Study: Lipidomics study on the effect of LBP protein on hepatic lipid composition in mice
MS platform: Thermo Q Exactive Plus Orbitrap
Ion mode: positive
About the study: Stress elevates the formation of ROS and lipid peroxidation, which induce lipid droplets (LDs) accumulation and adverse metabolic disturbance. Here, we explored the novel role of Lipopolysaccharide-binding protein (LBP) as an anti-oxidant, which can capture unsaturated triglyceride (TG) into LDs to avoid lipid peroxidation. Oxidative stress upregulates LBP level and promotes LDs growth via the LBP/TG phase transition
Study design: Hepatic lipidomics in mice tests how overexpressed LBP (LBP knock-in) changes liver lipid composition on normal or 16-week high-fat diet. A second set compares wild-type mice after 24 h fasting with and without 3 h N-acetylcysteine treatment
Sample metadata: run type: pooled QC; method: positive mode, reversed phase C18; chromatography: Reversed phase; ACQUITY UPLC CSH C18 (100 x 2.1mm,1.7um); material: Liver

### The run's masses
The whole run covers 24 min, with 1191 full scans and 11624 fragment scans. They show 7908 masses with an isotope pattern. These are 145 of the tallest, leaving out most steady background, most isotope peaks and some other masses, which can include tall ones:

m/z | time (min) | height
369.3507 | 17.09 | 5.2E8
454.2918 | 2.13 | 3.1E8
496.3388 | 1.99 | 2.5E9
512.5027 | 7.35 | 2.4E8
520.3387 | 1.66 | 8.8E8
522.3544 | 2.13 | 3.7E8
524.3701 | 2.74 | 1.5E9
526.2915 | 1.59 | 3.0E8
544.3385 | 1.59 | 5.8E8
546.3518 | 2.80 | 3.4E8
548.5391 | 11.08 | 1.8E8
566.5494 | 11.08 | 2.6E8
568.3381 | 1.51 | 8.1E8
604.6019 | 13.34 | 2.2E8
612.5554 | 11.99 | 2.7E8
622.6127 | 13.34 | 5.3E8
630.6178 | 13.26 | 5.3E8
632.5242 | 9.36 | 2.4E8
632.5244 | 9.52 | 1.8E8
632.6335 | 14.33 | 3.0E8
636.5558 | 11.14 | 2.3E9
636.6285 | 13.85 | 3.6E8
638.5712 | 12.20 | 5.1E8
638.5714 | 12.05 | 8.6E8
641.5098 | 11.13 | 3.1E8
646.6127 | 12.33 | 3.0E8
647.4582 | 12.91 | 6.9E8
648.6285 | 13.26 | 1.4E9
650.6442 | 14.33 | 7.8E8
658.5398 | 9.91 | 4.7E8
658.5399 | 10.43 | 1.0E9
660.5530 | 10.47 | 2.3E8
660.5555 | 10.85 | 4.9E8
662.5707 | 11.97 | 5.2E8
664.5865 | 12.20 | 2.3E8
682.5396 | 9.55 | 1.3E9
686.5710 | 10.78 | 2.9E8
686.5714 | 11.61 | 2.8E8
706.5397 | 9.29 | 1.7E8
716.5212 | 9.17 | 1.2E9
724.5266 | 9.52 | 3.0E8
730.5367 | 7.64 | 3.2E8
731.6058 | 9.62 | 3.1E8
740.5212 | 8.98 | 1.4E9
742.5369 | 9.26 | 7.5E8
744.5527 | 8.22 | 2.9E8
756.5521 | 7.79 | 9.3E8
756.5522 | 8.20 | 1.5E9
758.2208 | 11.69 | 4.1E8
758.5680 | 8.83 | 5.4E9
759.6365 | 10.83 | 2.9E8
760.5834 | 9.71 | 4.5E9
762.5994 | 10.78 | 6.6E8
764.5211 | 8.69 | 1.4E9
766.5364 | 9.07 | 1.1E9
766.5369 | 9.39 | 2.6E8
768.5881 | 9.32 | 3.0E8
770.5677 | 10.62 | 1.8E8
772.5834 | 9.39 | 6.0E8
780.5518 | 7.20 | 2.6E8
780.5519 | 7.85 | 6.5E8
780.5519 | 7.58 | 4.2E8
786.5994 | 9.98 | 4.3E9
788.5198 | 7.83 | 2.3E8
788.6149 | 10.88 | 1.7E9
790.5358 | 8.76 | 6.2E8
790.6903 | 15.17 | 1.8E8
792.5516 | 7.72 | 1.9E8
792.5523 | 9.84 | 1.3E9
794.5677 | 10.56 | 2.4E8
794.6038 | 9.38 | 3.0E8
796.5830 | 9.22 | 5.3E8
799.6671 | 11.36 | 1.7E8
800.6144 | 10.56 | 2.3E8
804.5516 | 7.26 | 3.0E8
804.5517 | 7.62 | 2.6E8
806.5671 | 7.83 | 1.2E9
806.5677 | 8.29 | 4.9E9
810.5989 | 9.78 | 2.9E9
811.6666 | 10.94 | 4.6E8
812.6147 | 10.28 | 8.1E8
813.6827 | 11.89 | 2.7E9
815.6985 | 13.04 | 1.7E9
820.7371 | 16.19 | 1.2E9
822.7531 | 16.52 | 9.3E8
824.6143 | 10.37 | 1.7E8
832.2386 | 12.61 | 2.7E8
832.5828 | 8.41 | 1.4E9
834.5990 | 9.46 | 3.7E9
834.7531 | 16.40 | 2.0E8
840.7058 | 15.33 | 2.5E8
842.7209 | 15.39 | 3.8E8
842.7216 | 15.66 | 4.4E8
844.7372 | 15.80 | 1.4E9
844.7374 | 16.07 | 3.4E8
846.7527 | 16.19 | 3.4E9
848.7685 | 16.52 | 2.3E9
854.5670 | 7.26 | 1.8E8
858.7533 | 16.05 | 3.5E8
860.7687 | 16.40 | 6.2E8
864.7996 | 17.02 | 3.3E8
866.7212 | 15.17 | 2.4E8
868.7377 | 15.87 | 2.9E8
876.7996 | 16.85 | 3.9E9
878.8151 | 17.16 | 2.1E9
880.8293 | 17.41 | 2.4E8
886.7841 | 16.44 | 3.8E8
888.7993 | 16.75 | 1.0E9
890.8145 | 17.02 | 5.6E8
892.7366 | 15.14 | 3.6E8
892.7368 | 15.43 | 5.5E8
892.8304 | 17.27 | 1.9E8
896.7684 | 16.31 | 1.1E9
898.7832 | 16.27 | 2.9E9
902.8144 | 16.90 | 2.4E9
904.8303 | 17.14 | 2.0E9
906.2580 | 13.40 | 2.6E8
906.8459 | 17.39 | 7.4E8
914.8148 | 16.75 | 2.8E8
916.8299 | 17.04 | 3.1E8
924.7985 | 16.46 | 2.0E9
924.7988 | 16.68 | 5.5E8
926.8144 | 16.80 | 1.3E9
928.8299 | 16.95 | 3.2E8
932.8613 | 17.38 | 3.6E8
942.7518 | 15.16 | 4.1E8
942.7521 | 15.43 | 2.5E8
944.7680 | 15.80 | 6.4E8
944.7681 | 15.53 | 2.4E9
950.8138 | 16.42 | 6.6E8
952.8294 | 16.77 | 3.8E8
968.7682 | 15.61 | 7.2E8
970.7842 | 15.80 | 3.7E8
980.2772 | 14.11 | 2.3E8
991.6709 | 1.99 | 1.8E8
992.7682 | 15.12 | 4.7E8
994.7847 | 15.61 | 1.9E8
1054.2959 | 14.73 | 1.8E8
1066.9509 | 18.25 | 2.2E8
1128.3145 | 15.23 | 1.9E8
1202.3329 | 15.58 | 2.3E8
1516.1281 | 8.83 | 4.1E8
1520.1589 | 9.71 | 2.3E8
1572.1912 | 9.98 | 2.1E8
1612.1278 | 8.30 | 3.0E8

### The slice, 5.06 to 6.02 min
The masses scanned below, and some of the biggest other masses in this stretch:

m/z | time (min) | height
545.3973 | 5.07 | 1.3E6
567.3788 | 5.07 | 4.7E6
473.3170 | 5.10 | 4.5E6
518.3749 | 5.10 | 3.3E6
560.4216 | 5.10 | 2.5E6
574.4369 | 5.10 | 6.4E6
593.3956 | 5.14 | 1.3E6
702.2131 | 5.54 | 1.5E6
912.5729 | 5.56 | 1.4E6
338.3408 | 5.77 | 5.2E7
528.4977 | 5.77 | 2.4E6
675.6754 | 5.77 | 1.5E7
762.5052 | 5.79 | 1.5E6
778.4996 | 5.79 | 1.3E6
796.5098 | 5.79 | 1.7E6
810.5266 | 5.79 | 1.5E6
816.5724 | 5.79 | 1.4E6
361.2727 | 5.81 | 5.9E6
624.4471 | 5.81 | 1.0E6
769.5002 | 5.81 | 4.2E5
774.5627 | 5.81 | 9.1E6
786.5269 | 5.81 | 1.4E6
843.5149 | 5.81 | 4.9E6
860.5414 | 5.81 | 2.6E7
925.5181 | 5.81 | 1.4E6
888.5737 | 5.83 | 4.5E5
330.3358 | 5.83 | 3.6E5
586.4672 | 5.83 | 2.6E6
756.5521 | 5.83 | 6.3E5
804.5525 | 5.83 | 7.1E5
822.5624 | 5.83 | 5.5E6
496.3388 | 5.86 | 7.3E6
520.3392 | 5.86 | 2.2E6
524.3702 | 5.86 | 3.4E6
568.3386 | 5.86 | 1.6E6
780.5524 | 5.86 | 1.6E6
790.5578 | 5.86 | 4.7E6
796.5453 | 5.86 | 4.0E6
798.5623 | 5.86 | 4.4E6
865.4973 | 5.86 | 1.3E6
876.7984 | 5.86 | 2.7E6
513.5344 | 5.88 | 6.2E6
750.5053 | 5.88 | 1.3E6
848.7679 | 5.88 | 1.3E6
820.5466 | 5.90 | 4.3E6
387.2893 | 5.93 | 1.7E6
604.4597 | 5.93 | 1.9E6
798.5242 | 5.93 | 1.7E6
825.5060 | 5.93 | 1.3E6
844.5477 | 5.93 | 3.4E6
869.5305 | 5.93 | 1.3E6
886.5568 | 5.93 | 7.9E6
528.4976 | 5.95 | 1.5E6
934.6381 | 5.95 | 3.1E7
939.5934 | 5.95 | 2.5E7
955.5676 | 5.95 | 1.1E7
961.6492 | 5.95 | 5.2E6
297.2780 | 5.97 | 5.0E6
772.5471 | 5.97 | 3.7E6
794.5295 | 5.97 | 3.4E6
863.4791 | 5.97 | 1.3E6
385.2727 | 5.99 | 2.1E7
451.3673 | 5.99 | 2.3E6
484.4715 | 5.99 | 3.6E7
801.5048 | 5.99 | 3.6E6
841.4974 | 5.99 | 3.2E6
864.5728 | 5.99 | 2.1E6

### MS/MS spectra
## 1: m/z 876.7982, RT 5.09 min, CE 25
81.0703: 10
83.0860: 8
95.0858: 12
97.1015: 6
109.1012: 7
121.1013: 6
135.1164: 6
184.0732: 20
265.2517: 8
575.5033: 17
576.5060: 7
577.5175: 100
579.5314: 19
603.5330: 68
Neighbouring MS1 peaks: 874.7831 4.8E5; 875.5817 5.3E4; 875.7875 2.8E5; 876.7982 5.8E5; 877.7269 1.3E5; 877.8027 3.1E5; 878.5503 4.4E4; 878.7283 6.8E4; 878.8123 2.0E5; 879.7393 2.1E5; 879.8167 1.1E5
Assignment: [M+NH4]+ of TG 52:2, C55H102O6 (rule-based lipid annotation).
Peaks: 575.5033 = C37H67O4+; 135.1164 = C10H15+; 121.1013 = C9H13+; 109.1012 = C8H13+; 97.1015 = C7H13+; 95.0858 = C7H11+; 83.0860 = C6H11+; 81.0703 = C6H9+

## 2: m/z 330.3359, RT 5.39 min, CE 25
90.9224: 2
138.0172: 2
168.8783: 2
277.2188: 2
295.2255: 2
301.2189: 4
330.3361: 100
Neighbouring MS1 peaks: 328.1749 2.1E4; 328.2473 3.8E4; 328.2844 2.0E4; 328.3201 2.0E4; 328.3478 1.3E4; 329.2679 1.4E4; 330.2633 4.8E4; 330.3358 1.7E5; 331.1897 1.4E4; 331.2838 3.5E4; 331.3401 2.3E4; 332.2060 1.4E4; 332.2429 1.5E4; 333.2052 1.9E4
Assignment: Tentative composition C20H44NO2+.

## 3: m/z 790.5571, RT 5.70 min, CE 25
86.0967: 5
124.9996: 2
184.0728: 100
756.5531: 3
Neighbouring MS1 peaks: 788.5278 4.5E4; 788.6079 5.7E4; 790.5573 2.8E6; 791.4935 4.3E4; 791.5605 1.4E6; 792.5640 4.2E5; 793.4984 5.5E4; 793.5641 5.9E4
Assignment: Ion C42H81NO10P+, likely [M+H]+ of C42H80NO10P; structure open.
Peaks: 184.0728 = C5H15NO4P+; 86.0967 = C5H12N+

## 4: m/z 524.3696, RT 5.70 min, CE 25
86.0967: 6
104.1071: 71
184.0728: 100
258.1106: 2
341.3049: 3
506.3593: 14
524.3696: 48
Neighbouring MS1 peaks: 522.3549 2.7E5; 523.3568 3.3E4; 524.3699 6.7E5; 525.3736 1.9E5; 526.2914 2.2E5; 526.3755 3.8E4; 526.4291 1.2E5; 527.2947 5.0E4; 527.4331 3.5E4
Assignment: LPC 18:0, C26H54NO7P, [M+H]+; lysophosphatidylcholine by its class-specific fragments. Branching and the place of the chain on the backbone are not determined.
Peaks: 524.3696 = precursor; 506.3593 = C26H53NO6P+ (H2O lost); 184.0728 = C5H15NO4P+; 104.1071 = C5H14NO+; 86.0967 = C5H12N+

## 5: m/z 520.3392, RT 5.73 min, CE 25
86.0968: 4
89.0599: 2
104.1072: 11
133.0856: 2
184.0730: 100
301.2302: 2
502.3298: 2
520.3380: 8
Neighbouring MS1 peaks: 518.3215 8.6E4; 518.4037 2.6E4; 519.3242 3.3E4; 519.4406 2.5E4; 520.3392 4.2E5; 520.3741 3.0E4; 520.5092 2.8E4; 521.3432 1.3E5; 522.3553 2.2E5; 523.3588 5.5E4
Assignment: Fragments are those of a lysophosphatidylcholine. Mass fits LPC 18:2, C26H50NO7P, as [M+H]+. The chain is known only by its carbons and double bonds.
Peaks: 520.3380 = precursor; 184.0730 = C5H15NO4P+; 104.1072 = C5H14NO+; 86.0968 = C5H12N+

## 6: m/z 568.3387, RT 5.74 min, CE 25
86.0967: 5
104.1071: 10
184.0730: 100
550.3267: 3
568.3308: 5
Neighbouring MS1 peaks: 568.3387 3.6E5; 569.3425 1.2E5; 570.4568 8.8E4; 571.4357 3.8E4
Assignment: LPC 22:6, C30H50NO7P, [M+H]+; lysophosphatidylcholine by its class-specific fragments.
Peaks: 184.0730 = C5H15NO4P+; 104.1071 = C5H14NO+; 86.0967 = C5H12N+

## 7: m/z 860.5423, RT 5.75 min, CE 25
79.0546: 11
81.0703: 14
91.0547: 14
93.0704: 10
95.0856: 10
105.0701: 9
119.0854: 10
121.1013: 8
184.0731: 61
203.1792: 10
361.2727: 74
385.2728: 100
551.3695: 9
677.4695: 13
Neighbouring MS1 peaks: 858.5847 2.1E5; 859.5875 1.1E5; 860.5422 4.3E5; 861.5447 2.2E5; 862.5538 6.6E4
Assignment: Ion C48H79NO10P+, likely [M+H]+ of C48H78NO10P; structure open.
Peaks: 677.4695 = C43H66O4P+ (C5H13NO6 lost); 551.3695 = C28H56O8P+; 203.1792 = C15H23+; 184.0731 = C5H15NO4P+; 121.1013 = C9H13+; 119.0854 = C9H11+; 105.0701 = C8H9+; 95.0856 = C7H11+; 93.0704 = C7H9+; 91.0547 = C7H7+; 81.0703 = C6H9+; 79.0546 = C6H7+

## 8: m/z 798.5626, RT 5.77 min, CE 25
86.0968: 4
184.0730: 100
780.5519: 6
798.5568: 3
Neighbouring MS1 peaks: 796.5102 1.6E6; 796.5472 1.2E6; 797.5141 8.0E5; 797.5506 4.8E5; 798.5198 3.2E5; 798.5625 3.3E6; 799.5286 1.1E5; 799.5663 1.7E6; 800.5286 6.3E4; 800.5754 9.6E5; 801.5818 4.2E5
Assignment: Lipid PC 36:4;O (C44H80NO9P, [M+H]+); chains and positions are not fixed.
Peaks: 798.5568 = precursor; 184.0730 = C5H15NO4P+

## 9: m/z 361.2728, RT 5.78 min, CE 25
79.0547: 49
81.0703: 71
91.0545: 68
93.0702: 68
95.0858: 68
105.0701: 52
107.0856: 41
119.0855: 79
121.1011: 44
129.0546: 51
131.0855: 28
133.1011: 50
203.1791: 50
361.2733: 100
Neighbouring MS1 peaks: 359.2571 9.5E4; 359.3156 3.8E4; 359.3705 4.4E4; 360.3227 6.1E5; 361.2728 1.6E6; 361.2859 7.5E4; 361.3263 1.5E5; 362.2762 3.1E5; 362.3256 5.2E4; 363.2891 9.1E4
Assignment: Ion formula C23H37O3+; adduct and structure open.
Peaks: 361.2733 = precursor; 203.1791 = C15H23+ (C8H14O3 lost); 133.1011 = C10H13+; 131.0855 = C10H11+; 129.0546 = C6H9O3+; 121.1011 = C9H13+; 119.0855 = C9H11+; 107.0856 = C8H11+; 105.0701 = C8H9+; 95.0858 = C7H11+; 93.0702 = C7H9+; 91.0545 = C7H7+; 81.0703 = C6H9+; 79.0547 = C6H7+

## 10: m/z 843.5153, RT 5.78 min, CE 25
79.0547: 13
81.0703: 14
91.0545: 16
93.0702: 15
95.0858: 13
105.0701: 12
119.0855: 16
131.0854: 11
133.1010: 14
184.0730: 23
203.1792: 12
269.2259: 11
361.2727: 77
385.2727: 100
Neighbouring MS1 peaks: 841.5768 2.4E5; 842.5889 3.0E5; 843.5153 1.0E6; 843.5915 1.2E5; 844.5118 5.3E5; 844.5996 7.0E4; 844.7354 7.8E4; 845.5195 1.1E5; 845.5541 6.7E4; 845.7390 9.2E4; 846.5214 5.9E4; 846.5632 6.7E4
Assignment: Tentative composition C46H77NaO10P+. This ion alone may not settle the call.
Peaks: 361.2727 = C21H38NaO3+; 269.2259 = C20H29+; 203.1792 = C15H23+; 133.1010 = C10H13+; 131.0854 = C10H11+; 119.0855 = C9H11+; 105.0701 = C8H9+; 95.0858 = C7H11+; 93.0702 = C7H9+; 91.0545 = C7H7+; 81.0703 = C6H9+; 79.0547 = C6H7+

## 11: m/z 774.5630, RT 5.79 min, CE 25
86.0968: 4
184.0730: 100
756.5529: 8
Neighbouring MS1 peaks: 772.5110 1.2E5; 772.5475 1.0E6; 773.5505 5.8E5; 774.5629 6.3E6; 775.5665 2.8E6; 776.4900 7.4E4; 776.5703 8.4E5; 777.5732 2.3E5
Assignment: Probably PC 34:2;O, C42H80NO9P, as [M+H]+.
Peaks: 756.5529 = C42H79NO8P+ (H2O lost); 184.0730 = C5H15NO4P+

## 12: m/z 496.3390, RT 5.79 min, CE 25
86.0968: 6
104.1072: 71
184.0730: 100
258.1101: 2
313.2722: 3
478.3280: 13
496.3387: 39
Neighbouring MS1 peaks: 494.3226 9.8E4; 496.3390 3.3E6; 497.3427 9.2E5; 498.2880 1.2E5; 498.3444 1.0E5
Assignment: Lipid: LPC 16:0 (C24H50NO7P, [M+H]+).
Peaks: 496.3387 = precursor; 184.0730 = C5H15NO4P+; 104.1072 = C5H14NO+; 86.0968 = C5H12N+

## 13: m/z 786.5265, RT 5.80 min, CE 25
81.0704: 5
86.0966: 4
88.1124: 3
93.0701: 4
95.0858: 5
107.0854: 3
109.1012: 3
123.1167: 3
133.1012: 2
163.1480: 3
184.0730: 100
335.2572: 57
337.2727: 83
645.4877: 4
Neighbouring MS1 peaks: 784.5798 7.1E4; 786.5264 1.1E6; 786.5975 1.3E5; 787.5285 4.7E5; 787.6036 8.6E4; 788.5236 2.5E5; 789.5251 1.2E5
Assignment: Lipid PS 36:3 (C42H76NO10P, [M+H]+); chains and positions are not fixed.

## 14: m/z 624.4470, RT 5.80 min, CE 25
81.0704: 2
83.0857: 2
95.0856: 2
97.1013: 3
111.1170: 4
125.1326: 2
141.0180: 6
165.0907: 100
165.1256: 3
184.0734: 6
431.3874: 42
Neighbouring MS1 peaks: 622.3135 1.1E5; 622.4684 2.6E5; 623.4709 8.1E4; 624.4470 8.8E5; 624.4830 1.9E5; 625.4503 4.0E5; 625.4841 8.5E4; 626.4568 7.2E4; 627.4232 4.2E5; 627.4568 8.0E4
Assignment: Ion C35H62NO8+, likely [M+NH4]+ of C35H58O8; structure open.
Peaks: 431.3874 = C29H51O2+ (C6H11NO6 lost); 165.0907 = C10H13O2+; 141.0180 = C6H5O4+; 111.1170 = C8H15+
Structure candidates for C35H58O8 [M+NH4]+, most likely first: Cc1c(C)c2c(c(C)c1OC1OC(C(=O)O)C(O)C(O)C1O)CCC(C)(CCCC(C)CCCC(C)CCCC(C)C)O2 (in silico) 0.21; not listed 0.79

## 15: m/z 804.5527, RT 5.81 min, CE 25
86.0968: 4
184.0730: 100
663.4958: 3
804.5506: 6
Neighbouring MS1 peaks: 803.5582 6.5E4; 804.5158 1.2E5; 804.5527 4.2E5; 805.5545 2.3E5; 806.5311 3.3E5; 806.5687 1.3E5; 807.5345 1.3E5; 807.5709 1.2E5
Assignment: Lipid PC 38:7 (C46H78NO8P, [M+H]+); chains and positions are not fixed.
Peaks: 804.5506 = precursor; 184.0730 = C5H15NO4P+; 86.0968 = C5H12N+

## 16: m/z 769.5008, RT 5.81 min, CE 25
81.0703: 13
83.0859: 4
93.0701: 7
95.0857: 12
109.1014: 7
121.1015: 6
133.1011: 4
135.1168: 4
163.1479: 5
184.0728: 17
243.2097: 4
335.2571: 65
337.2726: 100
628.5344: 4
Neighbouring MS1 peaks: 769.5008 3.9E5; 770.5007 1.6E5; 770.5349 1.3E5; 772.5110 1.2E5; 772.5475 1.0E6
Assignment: Tentative composition C42H74O10P+.

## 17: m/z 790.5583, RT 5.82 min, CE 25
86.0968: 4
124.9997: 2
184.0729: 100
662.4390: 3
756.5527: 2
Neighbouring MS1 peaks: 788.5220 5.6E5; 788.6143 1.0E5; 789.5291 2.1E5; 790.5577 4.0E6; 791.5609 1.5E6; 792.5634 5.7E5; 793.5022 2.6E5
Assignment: Ion C42H81NO10P+, likely [M+H]+ of C42H80NO10P; structure open. Class: Glycerophospholipids.
Peaks: 184.0729 = C5H15NO4P+; 86.0968 = C5H12N+

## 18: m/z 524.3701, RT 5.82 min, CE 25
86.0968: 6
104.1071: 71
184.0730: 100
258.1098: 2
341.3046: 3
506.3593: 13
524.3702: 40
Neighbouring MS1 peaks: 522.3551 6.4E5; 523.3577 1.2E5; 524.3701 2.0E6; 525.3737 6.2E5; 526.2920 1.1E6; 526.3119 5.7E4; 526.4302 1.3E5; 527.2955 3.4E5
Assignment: Fragments are those of a lysophosphatidylcholine. Mass fits LPC 18:0, C26H54NO7P, as [M+H]+.
Peaks: 524.3702 = precursor; 506.3593 = C26H53NO6P+ (H2O lost); 184.0730 = C5H15NO4P+; 104.1071 = C5H14NO+; 86.0968 = C5H12N+

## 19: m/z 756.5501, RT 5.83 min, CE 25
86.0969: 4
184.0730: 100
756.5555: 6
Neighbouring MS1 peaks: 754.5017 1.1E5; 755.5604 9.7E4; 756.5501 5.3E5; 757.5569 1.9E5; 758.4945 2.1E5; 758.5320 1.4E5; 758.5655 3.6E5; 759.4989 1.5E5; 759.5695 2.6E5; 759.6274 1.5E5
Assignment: Comes out with scan 11, and together they fit one molecule, C42H80NO9P, as [M+H]+ there and [M+H-H2O]+ here. The ion is then C42H79NO8P+.
Peaks: 756.5555 = precursor; 184.0730 = C5H15NO4P+

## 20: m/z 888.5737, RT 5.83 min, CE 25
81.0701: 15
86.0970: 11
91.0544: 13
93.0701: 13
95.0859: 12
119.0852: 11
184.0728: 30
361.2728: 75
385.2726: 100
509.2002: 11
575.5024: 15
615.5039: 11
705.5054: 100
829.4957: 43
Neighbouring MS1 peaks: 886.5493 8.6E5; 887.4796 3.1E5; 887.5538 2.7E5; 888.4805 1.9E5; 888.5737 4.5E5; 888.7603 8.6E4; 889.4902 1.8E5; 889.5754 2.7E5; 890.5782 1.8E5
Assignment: Tentative composition C50H83NO10P+. The call may need more than this one scan.
Peaks: 575.5024 = C37H67O4+; 385.2726 = C18H42O6P+; 184.0728 = C5H15NO4P+; 119.0852 = C9H11+; 95.0859 = C7H11+; 93.0701 = C7H9+; 91.0544 = C7H7+; 81.0701 = C6H9+

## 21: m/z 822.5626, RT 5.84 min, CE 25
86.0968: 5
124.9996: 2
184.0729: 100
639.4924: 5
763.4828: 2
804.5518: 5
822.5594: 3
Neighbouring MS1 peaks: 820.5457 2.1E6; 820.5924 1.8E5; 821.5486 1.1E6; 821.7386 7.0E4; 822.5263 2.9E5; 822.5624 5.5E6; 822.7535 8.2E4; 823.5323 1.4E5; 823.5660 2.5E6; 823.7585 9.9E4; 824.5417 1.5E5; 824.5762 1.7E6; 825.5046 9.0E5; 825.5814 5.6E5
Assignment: Ion C46H81NO9P+, likely [M+H]+ of C46H80NO9P; structure open.
Peaks: 822.5594 = precursor; 639.4924 = C41H68O3P+ (C5H13NO6 lost); 184.0729 = C5H15NO4P+; 86.0968 = C5H12N+

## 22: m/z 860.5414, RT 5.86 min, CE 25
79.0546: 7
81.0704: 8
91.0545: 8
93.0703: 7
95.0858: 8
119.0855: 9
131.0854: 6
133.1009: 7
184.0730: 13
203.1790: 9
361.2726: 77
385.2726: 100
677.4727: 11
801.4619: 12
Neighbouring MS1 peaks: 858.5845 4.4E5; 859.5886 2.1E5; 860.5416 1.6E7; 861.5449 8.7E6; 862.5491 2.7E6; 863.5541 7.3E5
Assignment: Ion C48H79NO10P+, likely [M+H]+ of C48H78NO10P; structure open. Class: Glycerophospholipids.
Peaks: 677.4727 = C43H66O4P+ (C5H13NO6 lost); 385.2726 = C18H42O6P+; 203.1790 = C15H23+; 184.0730 = C5H15NO4P+; 133.1009 = C10H13+; 131.0854 = C10H11+; 119.0855 = C9H11+; 95.0858 = C7H11+; 93.0703 = C7H9+; 91.0545 = C7H7+; 81.0704 = C6H9+; 79.0546 = C6H7+

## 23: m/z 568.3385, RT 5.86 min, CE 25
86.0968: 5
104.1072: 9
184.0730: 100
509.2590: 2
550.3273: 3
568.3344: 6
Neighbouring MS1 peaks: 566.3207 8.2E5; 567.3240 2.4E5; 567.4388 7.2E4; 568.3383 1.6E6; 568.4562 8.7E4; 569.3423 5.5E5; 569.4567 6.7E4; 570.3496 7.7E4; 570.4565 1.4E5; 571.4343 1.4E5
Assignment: lysophosphatidylcholine; LPC 22:6; C30H50NO7P; [M+H]+.
Peaks: 568.3344 = precursor; 184.0730 = C5H15NO4P+; 104.1072 = C5H14NO+; 86.0968 = C5H12N+

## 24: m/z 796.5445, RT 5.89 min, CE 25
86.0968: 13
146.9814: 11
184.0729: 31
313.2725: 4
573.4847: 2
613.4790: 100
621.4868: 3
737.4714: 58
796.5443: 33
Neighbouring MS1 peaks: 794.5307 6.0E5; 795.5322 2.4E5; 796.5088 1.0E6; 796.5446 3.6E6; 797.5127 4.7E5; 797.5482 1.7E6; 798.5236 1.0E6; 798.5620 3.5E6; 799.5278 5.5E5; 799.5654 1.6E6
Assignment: Comes out with scan 11, and the two masses fit one molecule, C42H80NO9P, as [M+H]+ there and [M+Na]+ here. Probably PC 34:2;O, C42H80NO9P, as [M+Na]+. This ion alone may not settle the call.
Peaks: 796.5443 = precursor; 737.4714 = C39H71NaO9P+ (C3H9N lost); 146.9814 = C2H5NaO4P+; 86.0968 = C5H12N+

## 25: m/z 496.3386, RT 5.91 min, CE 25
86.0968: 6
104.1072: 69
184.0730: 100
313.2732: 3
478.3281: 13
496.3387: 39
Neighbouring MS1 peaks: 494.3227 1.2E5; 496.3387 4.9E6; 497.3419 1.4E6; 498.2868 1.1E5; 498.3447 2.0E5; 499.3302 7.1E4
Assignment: Level 3: LPC 16:0 | C24H50NO7P | [M+H]+.
Peaks: 496.3387 = precursor; 478.3281 = C24H49NO6P+ (H2O lost); 184.0730 = C5H15NO4P+; 104.1072 = C5H14NO+; 86.0968 = C5H12N+

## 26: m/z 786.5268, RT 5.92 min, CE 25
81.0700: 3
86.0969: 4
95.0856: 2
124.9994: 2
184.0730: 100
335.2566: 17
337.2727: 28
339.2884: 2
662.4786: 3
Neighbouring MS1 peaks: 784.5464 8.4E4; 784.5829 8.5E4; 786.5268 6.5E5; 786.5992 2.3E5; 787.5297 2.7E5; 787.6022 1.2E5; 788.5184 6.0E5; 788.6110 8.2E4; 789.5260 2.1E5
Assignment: Lipid PS 36:3 (C42H76NO10P, [M+H]+); chains and positions are not fixed.
Peaks: 184.0730 = C5H15NO4P+; 86.0969 = C5H12N+

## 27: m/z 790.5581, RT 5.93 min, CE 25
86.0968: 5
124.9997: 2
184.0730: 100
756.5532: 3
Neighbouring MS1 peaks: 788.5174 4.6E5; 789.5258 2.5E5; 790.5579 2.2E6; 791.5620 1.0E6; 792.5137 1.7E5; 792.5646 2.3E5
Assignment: Ion C42H81NO10P+, likely [M+H]+ of C42H80NO10P; structure open.
Peaks: 184.0730 = C5H15NO4P+; 86.0968 = C5H12N+

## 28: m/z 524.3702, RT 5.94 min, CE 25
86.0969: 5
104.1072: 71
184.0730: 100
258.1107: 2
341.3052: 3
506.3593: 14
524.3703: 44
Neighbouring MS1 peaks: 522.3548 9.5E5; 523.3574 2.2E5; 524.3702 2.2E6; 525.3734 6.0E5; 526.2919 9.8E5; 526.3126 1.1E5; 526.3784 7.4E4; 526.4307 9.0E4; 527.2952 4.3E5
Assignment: lysophosphatidylcholine; LPC 18:0; C26H54NO7P; [M+H]+.
Peaks: 524.3703 = precursor; 184.0730 = C5H15NO4P+; 104.1072 = C5H14NO+; 86.0969 = C5H12N+

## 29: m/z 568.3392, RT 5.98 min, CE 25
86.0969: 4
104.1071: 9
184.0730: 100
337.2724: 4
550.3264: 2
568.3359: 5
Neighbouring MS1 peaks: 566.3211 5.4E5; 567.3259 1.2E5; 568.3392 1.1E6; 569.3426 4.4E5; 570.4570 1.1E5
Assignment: [M+H]+ of LPC 22:6, C30H50NO7P (rule-based lipid annotation).
Peaks: 568.3359 = precursor; 184.0730 = C5H15NO4P+; 104.1071 = C5H14NO+

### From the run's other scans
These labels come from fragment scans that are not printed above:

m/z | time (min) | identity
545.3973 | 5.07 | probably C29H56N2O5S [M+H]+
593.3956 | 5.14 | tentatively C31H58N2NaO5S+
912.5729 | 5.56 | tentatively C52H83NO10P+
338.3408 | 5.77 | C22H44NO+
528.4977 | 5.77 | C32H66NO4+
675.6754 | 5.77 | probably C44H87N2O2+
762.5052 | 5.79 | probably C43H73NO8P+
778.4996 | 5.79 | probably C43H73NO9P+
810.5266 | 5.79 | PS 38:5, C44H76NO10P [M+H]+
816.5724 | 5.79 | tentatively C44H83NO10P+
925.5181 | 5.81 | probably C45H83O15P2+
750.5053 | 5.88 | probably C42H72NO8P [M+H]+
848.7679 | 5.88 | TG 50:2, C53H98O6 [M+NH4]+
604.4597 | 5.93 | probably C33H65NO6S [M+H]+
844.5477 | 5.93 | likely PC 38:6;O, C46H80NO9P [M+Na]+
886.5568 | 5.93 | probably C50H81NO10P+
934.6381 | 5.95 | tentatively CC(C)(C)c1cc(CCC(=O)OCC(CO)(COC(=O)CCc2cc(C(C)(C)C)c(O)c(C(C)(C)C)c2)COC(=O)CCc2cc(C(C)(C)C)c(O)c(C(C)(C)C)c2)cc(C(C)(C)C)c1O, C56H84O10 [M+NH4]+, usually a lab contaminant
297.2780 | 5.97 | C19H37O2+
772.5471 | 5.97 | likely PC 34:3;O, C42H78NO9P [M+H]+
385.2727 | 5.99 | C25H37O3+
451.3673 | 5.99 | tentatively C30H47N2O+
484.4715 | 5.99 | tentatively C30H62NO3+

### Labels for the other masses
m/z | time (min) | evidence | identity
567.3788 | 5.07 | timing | probably [M+Na]+ of the molecule that gives 545.3973 (C29H56N2O5S)
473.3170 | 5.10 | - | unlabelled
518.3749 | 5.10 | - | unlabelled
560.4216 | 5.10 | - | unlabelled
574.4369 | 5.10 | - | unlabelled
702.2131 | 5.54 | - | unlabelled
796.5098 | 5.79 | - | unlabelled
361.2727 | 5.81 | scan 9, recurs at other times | C23H37O3+ (perhaps background, or a peak's tail)
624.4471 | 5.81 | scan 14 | probably C35H58O8 [M+NH4]+
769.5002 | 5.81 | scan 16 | tentatively C42H74O10P+
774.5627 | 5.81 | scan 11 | likely PC 34:2;O, C42H80NO9P [M+H]+
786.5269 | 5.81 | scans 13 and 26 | likely PS 36:3, C42H76NO10P [M+H]+
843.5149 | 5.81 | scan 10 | tentatively C46H77NaO10P+
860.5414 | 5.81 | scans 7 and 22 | probably C48H78NO10P [M+H]+
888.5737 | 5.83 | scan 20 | tentatively C50H83NO10P+
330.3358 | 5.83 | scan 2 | tentatively C20H44NO2+
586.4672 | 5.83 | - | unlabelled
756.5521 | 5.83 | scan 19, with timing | probably [M+H-H2O]+ of the molecule that gives 774.5627 (likely PC 34:2;O)
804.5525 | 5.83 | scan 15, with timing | PC 38:7, C46H78NO8P [M+H]+, though it may just be [M+H-H2O]+ of the molecule that gives 822.5624 (C46H80NO9P)
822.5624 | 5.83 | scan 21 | probably C46H80NO9P [M+H]+
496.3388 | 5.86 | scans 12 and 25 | LPC 16:0, C24H50NO7P [M+H]+
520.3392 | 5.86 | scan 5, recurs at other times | LPC 18:2, C26H50NO7P [M+H]+ (perhaps background, or a peak's tail)
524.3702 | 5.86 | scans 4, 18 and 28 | LPC 18:0, C26H54NO7P [M+H]+
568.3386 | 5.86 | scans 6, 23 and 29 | LPC 22:6, C30H50NO7P [M+H]+
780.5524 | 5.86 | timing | probably [M+H-H2O]+ of the molecule that gives 798.5623 (PC 36:4;O)
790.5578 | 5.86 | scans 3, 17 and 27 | probably C42H80NO10P [M+H]+
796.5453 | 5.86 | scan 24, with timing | probably [M+Na]+ of the molecule that gives 774.5627 (likely PC 34:2;O)
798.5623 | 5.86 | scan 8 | PC 36:4;O, C44H80NO9P [M+H]+
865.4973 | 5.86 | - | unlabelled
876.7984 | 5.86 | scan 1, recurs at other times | TG 52:2, C55H102O6 [M+NH4]+ (perhaps background, or a peak's tail)
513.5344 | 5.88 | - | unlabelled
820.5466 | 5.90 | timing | probably [M+Na]+ of the molecule that gives 798.5623 (PC 36:4;O)
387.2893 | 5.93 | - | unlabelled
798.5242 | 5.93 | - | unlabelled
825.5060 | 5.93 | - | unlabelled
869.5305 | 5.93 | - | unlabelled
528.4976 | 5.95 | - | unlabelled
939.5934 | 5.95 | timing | probably [M+Na]+ of the molecule that gives 934.6381 (C56H84O10), usually a lab contaminant
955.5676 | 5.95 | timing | probably [M+K]+ of the molecule that gives 934.6381 (C56H84O10), usually a lab contaminant
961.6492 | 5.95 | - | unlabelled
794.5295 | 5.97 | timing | probably [M+Na]+ of the molecule that gives 772.5471 (likely PC 34:3;O)
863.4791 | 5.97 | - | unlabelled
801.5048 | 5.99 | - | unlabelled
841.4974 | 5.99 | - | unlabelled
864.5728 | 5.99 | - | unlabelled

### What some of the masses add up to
- At 5.07 min, 2 masses probably come from one molecule, C29H56N2O5S: 545.3973 [M+H]+ and 567.3788 [M+Na]+.
- At 5.81 min, 3 masses probably come from one molecule, likely PC 34:2;O (C42H80NO9P): 774.5627 [M+H]+, 796.5453 [M+Na]+ and 756.5521 [M+H-H2O]+.
- At 5.86 min, 3 masses probably come from one molecule, PC 36:4;O (C44H80NO9P): 798.5623 [M+H]+, 820.5466 [M+Na]+ and 780.5524 [M+H-H2O]+.
- At 5.95 min, 3 masses probably come from one molecule, tentatively CC(C)(C)c1cc(CCC(=O)OCC(CO)(COC(=O)CCc2cc(C(C)(C)C)c(O)c(C(C)(C)C)c2)COC(=O)CCc2cc(C(C)(C)C)c(O)c(C(C)(C)C)c2)cc(C(C)(C)C)c1O (C56H84O10), usually a lab contaminant: 934.6381 [M+NH4]+, 939.5934 [M+Na]+ and 955.5676 [M+K]+.
- At 5.97 min, 2 masses probably come from one molecule, likely PC 34:3;O (C42H78NO9P): 772.5471 [M+H]+ and 794.5295 [M+Na]+.